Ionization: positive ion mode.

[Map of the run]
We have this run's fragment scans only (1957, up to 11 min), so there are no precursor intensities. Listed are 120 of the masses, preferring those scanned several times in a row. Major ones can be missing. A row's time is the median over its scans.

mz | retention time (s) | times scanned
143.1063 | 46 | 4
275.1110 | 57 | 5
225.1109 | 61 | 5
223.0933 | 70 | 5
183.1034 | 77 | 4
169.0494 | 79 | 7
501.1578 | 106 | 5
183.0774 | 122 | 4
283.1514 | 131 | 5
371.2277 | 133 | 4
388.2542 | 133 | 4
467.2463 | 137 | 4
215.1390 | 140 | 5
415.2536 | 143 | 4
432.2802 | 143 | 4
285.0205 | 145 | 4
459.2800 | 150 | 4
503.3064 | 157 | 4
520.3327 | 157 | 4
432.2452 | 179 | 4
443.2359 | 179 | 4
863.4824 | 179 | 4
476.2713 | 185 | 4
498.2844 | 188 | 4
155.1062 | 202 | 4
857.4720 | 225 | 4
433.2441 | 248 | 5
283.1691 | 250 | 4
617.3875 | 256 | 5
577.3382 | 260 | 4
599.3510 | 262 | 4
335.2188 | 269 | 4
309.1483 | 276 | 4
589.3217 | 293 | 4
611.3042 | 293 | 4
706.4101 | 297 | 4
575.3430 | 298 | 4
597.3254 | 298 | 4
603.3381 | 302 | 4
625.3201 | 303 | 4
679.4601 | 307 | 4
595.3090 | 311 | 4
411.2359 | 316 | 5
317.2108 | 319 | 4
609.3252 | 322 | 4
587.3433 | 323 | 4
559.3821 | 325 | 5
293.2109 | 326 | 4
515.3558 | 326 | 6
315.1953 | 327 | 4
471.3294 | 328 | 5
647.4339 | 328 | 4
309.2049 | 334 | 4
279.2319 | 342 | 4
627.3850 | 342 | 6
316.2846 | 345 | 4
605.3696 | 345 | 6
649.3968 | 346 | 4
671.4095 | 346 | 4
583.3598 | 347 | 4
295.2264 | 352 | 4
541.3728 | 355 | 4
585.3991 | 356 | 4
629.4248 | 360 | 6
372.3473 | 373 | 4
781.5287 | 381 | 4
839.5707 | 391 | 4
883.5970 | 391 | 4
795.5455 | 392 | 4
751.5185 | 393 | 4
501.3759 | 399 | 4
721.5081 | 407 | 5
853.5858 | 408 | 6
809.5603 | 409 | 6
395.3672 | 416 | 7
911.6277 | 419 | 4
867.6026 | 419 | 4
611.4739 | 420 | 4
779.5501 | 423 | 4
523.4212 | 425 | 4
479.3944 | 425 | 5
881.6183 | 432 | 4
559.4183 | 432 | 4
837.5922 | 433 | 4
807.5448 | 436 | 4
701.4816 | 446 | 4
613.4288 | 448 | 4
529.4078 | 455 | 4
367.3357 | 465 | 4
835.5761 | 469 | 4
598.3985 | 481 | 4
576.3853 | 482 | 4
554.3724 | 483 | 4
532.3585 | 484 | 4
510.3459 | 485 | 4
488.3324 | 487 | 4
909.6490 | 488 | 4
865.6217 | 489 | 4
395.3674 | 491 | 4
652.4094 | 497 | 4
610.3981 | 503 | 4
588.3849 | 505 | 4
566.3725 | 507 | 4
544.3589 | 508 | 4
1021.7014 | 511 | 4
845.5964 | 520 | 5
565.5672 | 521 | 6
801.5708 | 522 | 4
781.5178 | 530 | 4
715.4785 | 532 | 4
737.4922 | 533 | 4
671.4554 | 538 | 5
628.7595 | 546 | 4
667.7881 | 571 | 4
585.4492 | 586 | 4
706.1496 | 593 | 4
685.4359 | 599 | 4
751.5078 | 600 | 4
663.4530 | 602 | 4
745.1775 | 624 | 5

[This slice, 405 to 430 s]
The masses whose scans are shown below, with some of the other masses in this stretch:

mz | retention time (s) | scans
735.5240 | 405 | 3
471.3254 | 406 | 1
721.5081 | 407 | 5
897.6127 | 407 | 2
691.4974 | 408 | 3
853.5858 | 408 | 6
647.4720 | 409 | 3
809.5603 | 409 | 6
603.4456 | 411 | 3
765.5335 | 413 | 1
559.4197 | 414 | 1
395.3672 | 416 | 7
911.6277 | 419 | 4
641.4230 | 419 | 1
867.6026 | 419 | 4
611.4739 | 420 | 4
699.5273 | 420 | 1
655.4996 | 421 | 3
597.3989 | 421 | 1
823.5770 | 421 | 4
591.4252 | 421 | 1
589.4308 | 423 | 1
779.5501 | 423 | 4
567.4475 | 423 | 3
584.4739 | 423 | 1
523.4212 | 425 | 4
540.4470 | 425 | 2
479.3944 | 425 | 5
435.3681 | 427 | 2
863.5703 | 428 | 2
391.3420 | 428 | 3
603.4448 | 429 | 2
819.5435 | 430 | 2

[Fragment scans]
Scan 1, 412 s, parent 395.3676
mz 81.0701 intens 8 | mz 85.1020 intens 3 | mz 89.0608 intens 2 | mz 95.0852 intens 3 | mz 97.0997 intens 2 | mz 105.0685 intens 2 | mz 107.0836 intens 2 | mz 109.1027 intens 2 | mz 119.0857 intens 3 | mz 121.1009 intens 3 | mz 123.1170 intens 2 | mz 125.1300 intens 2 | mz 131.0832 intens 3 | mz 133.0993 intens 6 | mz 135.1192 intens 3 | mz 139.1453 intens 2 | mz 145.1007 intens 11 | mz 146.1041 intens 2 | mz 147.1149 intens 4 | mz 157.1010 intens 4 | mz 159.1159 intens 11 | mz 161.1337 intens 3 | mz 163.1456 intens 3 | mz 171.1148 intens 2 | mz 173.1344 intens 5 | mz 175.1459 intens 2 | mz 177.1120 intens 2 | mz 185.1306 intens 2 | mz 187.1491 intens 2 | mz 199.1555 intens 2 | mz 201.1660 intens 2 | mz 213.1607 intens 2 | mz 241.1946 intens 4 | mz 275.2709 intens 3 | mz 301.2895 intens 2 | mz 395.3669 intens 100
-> Ion formula probably C29H47+.

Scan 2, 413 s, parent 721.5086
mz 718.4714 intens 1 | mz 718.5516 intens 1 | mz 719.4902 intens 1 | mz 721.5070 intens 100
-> Ion formula probably C36H74NaO12+. Another ion of the same compound would help confirm this.

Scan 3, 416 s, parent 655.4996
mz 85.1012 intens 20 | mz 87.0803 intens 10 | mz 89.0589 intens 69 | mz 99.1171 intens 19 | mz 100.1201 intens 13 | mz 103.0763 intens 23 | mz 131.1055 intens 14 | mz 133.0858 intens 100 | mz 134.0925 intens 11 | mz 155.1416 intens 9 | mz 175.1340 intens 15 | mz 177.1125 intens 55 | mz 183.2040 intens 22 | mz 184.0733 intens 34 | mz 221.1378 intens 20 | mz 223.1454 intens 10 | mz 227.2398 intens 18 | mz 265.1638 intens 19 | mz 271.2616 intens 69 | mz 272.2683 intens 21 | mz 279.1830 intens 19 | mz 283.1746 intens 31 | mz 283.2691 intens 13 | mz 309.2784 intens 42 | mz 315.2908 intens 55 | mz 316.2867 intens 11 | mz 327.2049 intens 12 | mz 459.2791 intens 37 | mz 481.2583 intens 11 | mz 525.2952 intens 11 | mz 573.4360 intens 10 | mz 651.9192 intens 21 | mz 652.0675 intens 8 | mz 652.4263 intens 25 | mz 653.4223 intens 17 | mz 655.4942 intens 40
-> By mass alone: 133.0858 C6H13O3+, 99.1171 C7H15+, 89.0589 C4H9O2+, 87.0803 C5H11O+, 85.1012 C6H13+. Often a marker: 133.0858 (polyethylene glycol unit), 89.0589 (polyethylene glycol unit); isomers are possible. Formula: undetermined. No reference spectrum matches.

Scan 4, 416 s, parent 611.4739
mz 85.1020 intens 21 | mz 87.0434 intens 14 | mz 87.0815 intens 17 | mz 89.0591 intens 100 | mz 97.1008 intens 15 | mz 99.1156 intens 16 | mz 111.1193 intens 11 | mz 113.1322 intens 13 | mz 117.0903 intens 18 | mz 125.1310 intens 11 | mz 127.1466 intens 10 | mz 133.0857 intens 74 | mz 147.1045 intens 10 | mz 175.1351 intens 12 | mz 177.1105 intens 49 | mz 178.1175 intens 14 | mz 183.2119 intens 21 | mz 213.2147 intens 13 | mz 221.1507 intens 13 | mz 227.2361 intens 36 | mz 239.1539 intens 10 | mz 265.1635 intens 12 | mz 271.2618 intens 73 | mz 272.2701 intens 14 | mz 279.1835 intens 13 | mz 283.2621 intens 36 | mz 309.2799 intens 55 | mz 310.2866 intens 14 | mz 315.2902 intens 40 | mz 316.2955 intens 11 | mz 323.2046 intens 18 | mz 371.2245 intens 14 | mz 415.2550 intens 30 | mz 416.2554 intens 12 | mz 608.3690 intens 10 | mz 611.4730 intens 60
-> Ion C32H67O10+, likely [M+H]+ of C32H66O10; structure open. (p = 0.85).
Peak assignments: 85.1020 C6H13+; 87.0434 C4H7O2+; 89.0591 C4H9O2+; 97.1008 C7H13+; 113.1322 C8H17+; 117.0903 C6H13O2+; 133.0857 C6H13O3+; 227.2361 C15H31O+; 265.1635 C12H25O6+; 271.2618 C17H35O2+; 283.2621 C18H35O2+; 315.2902 C19H39O3+; 323.2046 C15H31O7+; 611.4730 C32H67O10+ precursor
Ranked candidates for C32H66O10 [M+H]+: CCCCCCCCCCCCCCOCCOCCOCCOCCOCCOCCOCCOCCOCCO, p=21%; not listed, p=79%

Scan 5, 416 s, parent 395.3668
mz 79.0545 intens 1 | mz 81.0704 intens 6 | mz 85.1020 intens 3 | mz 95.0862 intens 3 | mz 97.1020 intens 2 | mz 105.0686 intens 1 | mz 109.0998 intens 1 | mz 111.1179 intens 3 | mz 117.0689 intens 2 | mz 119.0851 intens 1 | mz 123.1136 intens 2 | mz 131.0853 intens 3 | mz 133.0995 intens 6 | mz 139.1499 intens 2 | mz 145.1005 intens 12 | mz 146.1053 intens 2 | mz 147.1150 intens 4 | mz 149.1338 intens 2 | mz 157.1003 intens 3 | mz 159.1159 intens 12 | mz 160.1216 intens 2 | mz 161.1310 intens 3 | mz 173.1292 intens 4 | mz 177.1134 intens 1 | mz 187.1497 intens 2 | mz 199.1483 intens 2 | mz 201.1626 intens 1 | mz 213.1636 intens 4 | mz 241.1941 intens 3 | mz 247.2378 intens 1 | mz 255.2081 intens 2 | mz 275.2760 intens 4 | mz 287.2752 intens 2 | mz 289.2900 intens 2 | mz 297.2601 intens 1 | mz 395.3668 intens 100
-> Ion formula C29H47+; adduct and structure open. This scan alone may not settle the call. (p = 0.93).
Peak assignments: 79.0545 C6H7+; 81.0704 C6H9+; 85.1020 C6H13+; 95.0862 C7H11+; 117.0689 C9H9+; 119.0851 C9H11+; 131.0853 C10H11+; 145.1005 C11H13+; 157.1003 C12H13+; 159.1159 C12H15+; 199.1483 C15H19+; 201.1626 C15H21+; 213.1636 C16H21+; 241.1941 C18H25+; 395.3668 C29H47+ precursor

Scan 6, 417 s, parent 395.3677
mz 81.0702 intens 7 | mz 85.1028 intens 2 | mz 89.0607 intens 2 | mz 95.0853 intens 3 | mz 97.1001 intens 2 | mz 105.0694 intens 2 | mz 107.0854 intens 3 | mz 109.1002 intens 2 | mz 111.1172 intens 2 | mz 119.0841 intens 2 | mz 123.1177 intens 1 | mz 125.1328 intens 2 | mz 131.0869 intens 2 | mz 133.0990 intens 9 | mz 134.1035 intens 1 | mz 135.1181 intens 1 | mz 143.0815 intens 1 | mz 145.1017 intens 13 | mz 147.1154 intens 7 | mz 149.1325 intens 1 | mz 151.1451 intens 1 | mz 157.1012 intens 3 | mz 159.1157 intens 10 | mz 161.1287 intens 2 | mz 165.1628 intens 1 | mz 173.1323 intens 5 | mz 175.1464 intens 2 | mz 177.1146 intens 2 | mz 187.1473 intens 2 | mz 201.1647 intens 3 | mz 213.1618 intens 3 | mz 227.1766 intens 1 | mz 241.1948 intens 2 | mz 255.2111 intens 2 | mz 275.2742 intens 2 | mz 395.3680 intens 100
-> Ion formula probably C29H47+. (p = 0.88).
Peak assignments: 81.0702 C6H9+; 95.0853 C7H11+; 97.1001 C7H13+; 105.0694 C8H9+; 107.0854 C8H11+; 109.1002 C8H13+; 111.1172 C8H15+; 125.1328 C9H17+; 145.1017 C11H13+; 149.1325 C11H17+; 157.1012 C12H13+; 159.1157 C12H15+; 165.1628 C12H21+; 173.1323 C13H17+; 187.1473 C14H19+; 241.1948 C18H25+; 255.2111 C19H27+; 395.3680 C29H47+ precursor
Ranked candidates: Ikshusterol, CCC(CCC(C)C1CCC2C3C(O)C=C4CC(O)CCC4(C)C3CCC12C)C(C)C as [M+H-2H2O]+, p=19%; Stigmast-4-ene-3,6-diol, CCC(CCC(C)C1CCC2C3CC(O)C4=CC(O)CCC4(C)C3CCC12C)C(C)C as [M+H-2H2O]+, p=4%; CCC(CCC(C)C1CCC2C3C=CC4=CC=CCC4(C)C3CCC12C)C(C)C as [M+H]+, p=4%; not listed, p=73%

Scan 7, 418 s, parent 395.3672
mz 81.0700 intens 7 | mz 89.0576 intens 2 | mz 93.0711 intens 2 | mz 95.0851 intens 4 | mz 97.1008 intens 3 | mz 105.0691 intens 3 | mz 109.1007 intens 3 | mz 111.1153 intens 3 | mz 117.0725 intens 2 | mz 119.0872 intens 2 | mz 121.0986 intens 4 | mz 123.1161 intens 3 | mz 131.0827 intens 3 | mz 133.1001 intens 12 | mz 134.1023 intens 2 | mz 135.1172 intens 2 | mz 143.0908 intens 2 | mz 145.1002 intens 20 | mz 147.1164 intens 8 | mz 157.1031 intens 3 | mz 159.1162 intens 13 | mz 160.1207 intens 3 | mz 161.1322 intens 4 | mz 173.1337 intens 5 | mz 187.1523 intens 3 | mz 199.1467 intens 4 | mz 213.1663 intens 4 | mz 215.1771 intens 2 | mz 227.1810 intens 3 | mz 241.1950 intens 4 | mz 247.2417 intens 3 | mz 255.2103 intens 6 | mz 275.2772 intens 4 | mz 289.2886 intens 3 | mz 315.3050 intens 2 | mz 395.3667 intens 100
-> Ion formula probably C29H47+. (p = 0.88).
Peak assignments: 81.0700 C6H9+; 95.0851 C7H11+; 97.1008 C7H13+; 105.0691 C8H9+; 109.1007 C8H13+; 123.1161 C9H15+; 133.1001 C10H13+; 135.1172 C10H15+; 145.1002 C11H13+; 147.1164 C11H15+; 159.1162 C12H15+; 161.1322 C12H17+; 241.1950 C18H25+; 247.2417 C18H31+; 255.2103 C19H27+; 289.2886 C21H37+; 315.3050 C23H39+ loss of C6H8; 395.3667 C29H47+ precursor
Ranked candidates: Ikshusterol, CCC(CCC(C)C1CCC2C3C(O)C=C4CC(O)CCC4(C)C3CCC12C)C(C)C as [M+H-2H2O]+, p=19%; Stigmast-4-ene-3,6-diol, CCC(CCC(C)C1CCC2C3CC(O)C4=CC(O)CCC4(C)C3CCC12C)C(C)C as [M+H-2H2O]+, p=4%; CCC(CCC(C)C1CCC2C3C=CC4=CC=CCC4(C)C3CCC12C)C(C)C as [M+H]+, p=4%; not listed, p=73%

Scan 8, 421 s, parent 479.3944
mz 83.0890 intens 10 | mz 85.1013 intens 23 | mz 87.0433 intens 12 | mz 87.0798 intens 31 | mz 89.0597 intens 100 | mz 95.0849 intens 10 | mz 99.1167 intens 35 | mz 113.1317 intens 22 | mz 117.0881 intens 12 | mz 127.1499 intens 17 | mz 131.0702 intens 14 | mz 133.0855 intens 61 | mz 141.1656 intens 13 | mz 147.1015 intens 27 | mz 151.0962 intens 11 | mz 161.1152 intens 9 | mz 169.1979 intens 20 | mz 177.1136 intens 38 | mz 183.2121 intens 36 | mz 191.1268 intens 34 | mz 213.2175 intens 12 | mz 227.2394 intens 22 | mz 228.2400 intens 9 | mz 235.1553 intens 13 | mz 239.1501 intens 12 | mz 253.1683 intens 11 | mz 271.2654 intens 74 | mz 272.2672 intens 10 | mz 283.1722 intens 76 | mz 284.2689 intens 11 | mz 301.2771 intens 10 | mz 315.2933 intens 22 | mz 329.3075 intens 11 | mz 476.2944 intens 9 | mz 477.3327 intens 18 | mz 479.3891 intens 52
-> By mass alone: 147.1015 C7H15O3+, 133.0855 C6H13O3+, 131.0702 C6H11O3+, 113.1317 C8H17+, 99.1167 C7H15+, 95.0849 C7H11+, 89.0597 C4H9O2+, 87.0433 C4H7O2+, 85.1013 C6H13+. Often a marker: 133.0855 (polyethylene glycol unit), 89.0597 (polyethylene glycol unit); isomers are possible. Formula: undetermined. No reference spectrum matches.

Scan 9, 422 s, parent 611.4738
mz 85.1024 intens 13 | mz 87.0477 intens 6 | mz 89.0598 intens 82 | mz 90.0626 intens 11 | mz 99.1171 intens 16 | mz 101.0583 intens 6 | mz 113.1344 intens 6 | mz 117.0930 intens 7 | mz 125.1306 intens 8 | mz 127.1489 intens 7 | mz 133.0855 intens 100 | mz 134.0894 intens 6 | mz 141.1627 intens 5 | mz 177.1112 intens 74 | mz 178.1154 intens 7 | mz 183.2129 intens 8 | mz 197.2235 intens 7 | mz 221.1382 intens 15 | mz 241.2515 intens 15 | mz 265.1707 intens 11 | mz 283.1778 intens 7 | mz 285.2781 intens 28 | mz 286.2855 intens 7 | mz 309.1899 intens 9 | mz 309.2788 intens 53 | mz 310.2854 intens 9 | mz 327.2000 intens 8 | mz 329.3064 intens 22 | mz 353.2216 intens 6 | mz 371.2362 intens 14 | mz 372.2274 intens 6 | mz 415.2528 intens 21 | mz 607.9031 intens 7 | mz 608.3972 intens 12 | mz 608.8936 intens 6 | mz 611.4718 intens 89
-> Tentatively CCCCCCCCCCCCCCOCCOCCOCCOCCOCCOCCOCCOCCOCCO or a related isomer (C32H66O10, [M+H]+). (p = 0.70). Class: Organooxygen compounds.
Peak assignments: 89.0598 C4H9O2+; 99.1171 C7H15+; 127.1489 C9H19+; 133.0855 C6H13O3+; 141.1627 C10H21+; 177.1112 C8H17O4+; 221.1382 C10H21O5+; 241.2515 C16H33O+; 285.2781 C18H37O2+; 309.1899 C14H29O7+; 309.2788 C20H37O2+; 327.2000 C14H31O8+; 415.2528 C18H39O10+; 611.4718 C32H67O10+ precursor

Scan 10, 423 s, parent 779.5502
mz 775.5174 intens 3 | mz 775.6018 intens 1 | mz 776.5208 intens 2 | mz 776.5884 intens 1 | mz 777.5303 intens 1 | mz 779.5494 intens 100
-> Ion formula probably C39H80NaO13+. Another ion of the same compound would help confirm this.

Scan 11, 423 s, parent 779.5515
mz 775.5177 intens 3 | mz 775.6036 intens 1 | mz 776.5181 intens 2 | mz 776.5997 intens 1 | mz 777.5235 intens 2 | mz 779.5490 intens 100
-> Ion formula probably C39H80NaO13+. Another ion of the same compound would help confirm this.

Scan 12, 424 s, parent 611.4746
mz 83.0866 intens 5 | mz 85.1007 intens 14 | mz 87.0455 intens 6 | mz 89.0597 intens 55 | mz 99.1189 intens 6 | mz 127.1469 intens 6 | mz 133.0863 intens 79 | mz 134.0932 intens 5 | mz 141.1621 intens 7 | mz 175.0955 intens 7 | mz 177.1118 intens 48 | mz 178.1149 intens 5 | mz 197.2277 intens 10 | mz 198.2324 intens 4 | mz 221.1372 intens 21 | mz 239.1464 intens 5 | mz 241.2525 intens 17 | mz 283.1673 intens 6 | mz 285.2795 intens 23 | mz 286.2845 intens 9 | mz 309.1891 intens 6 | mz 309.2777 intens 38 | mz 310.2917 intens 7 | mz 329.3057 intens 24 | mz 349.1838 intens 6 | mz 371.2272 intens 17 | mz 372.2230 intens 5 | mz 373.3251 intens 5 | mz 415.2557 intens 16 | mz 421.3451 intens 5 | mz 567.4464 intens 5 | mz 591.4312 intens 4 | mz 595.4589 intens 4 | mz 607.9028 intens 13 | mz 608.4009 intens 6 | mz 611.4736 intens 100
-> Tentatively CCCCCCCCCCCCCCOCCOCCOCCOCCOCCOCCOCCOCCOCCO or a related isomer (C32H66O10, [M+H]+). (p = 0.69).
Peak assignments: 85.1007 C6H13+; 89.0597 C4H9O2+; 133.0863 C6H13O3+; 175.0955 C8H15O4+; 177.1118 C8H17O4+; 221.1372 C10H21O5+; 241.2525 C16H33O+; 285.2795 C18H37O2+; 309.1891 C14H29O7+; 309.2777 C20H37O2+; 329.3057 C20H41O3+; 371.2272 C16H35O9+; 567.4464 C30H63O9+ loss of C2H4O; 611.4736 C32H67O10+ precursor

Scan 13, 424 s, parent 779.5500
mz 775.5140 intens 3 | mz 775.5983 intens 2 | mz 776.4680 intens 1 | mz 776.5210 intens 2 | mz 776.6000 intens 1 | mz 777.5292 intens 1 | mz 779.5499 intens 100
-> Ion formula probably C39H80NaO13+. Another ion of the same compound would help confirm this.

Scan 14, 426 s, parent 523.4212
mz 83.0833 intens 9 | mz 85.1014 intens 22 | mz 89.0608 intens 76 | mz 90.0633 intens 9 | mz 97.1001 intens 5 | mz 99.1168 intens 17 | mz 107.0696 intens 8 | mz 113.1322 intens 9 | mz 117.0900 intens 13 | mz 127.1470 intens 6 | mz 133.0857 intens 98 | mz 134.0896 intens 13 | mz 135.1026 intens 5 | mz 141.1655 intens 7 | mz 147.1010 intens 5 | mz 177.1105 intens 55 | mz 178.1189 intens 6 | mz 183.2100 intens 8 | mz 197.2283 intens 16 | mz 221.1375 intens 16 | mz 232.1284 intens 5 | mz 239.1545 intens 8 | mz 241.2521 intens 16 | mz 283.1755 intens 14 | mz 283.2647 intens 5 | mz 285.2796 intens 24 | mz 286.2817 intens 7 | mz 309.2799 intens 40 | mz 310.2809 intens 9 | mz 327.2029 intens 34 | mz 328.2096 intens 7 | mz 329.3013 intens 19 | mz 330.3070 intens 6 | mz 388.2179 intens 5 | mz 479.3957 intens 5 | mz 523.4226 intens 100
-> Ion formula probably C28H59O8+. This scan alone may not settle the call.

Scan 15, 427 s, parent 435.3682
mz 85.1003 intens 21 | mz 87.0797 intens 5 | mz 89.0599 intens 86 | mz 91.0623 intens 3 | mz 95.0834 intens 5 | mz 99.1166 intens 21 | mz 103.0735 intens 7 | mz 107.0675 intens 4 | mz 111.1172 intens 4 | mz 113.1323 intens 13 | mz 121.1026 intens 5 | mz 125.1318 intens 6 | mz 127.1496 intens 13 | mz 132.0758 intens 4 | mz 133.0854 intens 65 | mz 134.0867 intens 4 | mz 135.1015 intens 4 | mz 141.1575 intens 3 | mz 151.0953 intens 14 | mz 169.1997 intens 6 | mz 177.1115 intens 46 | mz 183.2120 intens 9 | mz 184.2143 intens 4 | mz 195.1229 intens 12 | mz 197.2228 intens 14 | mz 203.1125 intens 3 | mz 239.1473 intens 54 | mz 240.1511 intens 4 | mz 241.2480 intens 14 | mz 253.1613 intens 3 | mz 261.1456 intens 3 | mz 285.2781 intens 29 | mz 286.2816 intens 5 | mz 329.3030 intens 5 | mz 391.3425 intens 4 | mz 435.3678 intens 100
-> Ion C24H51O6+, likely [M+H]+ of C24H50O6; structure open. (p = 0.97).
Peak assignments: 85.1003 C6H13+; 87.0797 C5H11O+; 99.1166 C7H15+; 111.1172 C8H15+; 113.1323 C8H17+; 125.1318 C9H17+; 135.1015 C6H15O3+; 151.0953 C6H15O4+; 195.1229 C8H19O5+; 285.2781 C18H37O2+; 329.3030 C20H41O3+; 391.3425 C22H47O5+ loss of C2H4O; 435.3678 C24H51O6+ precursor
Ranked candidates for C24H50O6 [M+H]+: CCCCCCCCCCCCCCOCCOCCOCCOCCOCCO, p=47%; not listed, p=53%

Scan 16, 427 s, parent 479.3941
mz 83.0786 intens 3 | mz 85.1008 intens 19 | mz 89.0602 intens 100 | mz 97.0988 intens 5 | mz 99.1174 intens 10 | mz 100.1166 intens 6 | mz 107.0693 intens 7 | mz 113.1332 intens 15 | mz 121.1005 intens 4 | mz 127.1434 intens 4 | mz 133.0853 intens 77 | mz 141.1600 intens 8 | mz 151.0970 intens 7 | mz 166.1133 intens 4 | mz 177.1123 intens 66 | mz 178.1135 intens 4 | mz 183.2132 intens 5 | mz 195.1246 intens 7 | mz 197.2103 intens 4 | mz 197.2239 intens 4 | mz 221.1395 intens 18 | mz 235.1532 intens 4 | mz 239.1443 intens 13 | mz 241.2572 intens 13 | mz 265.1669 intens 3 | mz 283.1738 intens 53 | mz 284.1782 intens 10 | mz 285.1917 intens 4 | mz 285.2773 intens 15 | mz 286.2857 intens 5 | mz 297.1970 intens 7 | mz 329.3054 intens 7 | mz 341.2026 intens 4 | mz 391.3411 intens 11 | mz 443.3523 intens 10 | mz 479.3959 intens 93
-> Ion C26H55O7+, likely [M+H]+ of C26H54O7; structure open. (p = 0.97). Class: Organooxygen compounds.
Peak assignments: 85.1008 C6H13+; 99.1174 C7H15+; 107.0693 C4H11O3+; 113.1332 C8H17+; 151.0970 C6H15O4+; 283.1738 C12H27O7+; 285.2773 C18H37O2+; 329.3054 C20H41O3+; 391.3411 C22H47O5+ loss of C4H8O2; 479.3959 C26H55O7+ precursor
Ranked candidates for C26H54O7 [M+H]+: 3,6,9,12,15,18-Hexaoxadotriacontan-1-ol, CCCCCCCCCCCCCCOCCOCCOCCOCCOCCOCCO, p=47%; not listed, p=53%

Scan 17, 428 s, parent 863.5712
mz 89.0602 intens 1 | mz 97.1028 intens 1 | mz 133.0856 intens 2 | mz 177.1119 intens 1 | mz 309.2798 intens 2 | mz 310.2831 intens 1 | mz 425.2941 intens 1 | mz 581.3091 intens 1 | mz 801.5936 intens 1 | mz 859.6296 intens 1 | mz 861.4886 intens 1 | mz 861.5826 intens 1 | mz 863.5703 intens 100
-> By mass alone: 133.0856 C6H13O3+, 89.0602 C4H9O2+. Often a marker: 133.0856 (polyethylene glycol unit), 89.0602 (polyethylene glycol unit); isomers are possible. Formula: undetermined. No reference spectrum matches.

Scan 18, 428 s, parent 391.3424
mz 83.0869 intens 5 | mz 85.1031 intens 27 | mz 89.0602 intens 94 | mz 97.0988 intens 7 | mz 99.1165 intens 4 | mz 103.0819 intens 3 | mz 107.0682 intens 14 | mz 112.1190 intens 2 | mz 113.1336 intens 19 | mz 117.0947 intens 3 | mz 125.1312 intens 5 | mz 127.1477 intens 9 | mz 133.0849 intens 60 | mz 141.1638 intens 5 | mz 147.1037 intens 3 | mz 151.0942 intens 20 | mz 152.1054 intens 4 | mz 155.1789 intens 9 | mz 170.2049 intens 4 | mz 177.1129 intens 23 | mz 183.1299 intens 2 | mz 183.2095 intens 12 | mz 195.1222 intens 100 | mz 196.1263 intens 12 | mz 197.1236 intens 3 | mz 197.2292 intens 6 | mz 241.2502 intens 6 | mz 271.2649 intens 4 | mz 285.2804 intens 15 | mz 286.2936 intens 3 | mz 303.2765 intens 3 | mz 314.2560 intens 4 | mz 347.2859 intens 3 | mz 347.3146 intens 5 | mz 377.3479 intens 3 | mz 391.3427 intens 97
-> Ion C22H47O5+, likely [M+H]+ of C22H46O5; structure open. This scan alone may not settle the call. (p = 0.77).
Peak assignments: 99.1165 C7H15+; 127.1477 C9H19+; 141.1638 C10H21+; 155.1789 C11H23+; 183.2095 C13H27+; 195.1222 C8H19O5+; 347.3146 C20H43O4+ loss of C2H4O; 391.3427 C22H47O5+ precursor
Ranked candidates for C22H46O5 [M+H]+: 2-[2-[2-(2-tetradecoxyethoxy)ethoxy]ethoxy]ethanol, CCCCCCCCCCCCCCOCCOCCOCCOCCO, p=27%; 2-[2-[2-(2-tetradecan-6-yloxyethoxy)ethoxy]ethoxy]ethanol, CCCCCCCCC(CCCCC)OCCOCCOCCOCCO, p=5%; 1-[2-[2-[2-(2-hexoxyethoxy)ethoxy]ethoxy]ethoxy]octane, CCCCCCCCOCCOCCOCCOCCOCCCCCC, p=5%; 1-[2-[2-[2-(2-heptoxyethoxy)ethoxy]ethoxy]ethoxy]heptane, CCCCCCCOCCOCCOCCOCCOCCCCCCC, p=4%; 2-[2-[2-(2-tetradecan-4-yloxyethoxy)ethoxy]ethoxy]ethanol, CCCCCCCCCCC(CCC)OCCOCCOCCOCCO, p=3%; not listed, p=56%

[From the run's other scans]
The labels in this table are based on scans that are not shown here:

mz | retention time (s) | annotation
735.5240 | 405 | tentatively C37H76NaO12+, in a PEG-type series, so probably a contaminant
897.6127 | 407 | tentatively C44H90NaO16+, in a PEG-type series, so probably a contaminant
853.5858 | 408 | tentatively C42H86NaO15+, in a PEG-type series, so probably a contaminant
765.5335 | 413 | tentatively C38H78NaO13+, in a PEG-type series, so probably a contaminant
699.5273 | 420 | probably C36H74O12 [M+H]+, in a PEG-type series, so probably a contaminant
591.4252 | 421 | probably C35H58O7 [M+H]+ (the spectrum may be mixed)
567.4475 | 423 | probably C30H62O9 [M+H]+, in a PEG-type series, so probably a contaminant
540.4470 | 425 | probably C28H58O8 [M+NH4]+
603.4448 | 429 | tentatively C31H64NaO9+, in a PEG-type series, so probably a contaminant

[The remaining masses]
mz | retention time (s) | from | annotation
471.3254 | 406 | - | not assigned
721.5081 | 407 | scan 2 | tentatively C36H74NaO12+, in a PEG-type series, so probably a contaminant
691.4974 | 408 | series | likely an ethoxylated polymer, one of a series with steps of C2H4O
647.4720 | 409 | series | likely an ethoxylated polymer, one of a series with steps of C2H4O
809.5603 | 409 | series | likely an ethoxylated polymer, one of a series with steps of C2H4O
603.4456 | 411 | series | likely an ethoxylated polymer, one of a series with steps of C2H4O
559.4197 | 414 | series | likely an ethoxylated polymer, one of a series with steps of C2H4O
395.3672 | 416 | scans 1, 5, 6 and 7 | tentatively C29H47+
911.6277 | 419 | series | likely an ethoxylated polymer, one of a series with steps of C2H4O
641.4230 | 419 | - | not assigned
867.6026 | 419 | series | likely an ethoxylated polymer, one of a series with steps of C2H4O
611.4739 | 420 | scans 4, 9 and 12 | tentatively CCCCCCCCCCCCCCOCCOCCOCCOCCOCCOCCOCCOCCOCCO or an isomer, C32H66O10 [M+H]+, usually a lab contaminant
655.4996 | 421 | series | likely an ethoxylated polymer, one of a series with steps of C2H4O
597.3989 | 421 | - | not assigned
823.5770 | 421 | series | likely an ethoxylated polymer, one of a series with steps of C2H4O
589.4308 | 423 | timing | probably [M+Na]+ of the molecule that gives 567.4475 (C30H62O9), in a PEG-type series, so probably a contaminant
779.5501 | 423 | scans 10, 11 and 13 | tentatively C39H80NaO13+, in a PEG-type series, so probably a contaminant
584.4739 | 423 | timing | probably [M+NH4]+ of the molecule that gives 567.4475 (C30H62O9), in a PEG-type series, so probably a contaminant
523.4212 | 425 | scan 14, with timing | probably [M+H]+ of the molecule that gives 540.4470 (C28H58O8)
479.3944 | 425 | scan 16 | probably C26H54O7 [M+H]+, in a PEG-type series, so probably a contaminant
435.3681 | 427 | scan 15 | probably C24H50O6 [M+H]+, in a PEG-type series, so probably a contaminant
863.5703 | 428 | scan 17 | not assigned
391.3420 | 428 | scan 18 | probably C22H46O5 [M+H]+, in a PEG-type series, so probably a contaminant
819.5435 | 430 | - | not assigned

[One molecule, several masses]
- At 423 s, 3 masses probably come from one molecule, C30H62O9, in a PEG-type series, so probably a contaminant: 567.4475 [M+H]+, 589.4308 [M+Na]+ and 584.4739 [M+NH4]+.
- At 425 s, 2 masses probably come from one molecule, C28H58O8: 540.4470 [M+NH4]+ and 523.4212 [M+H]+.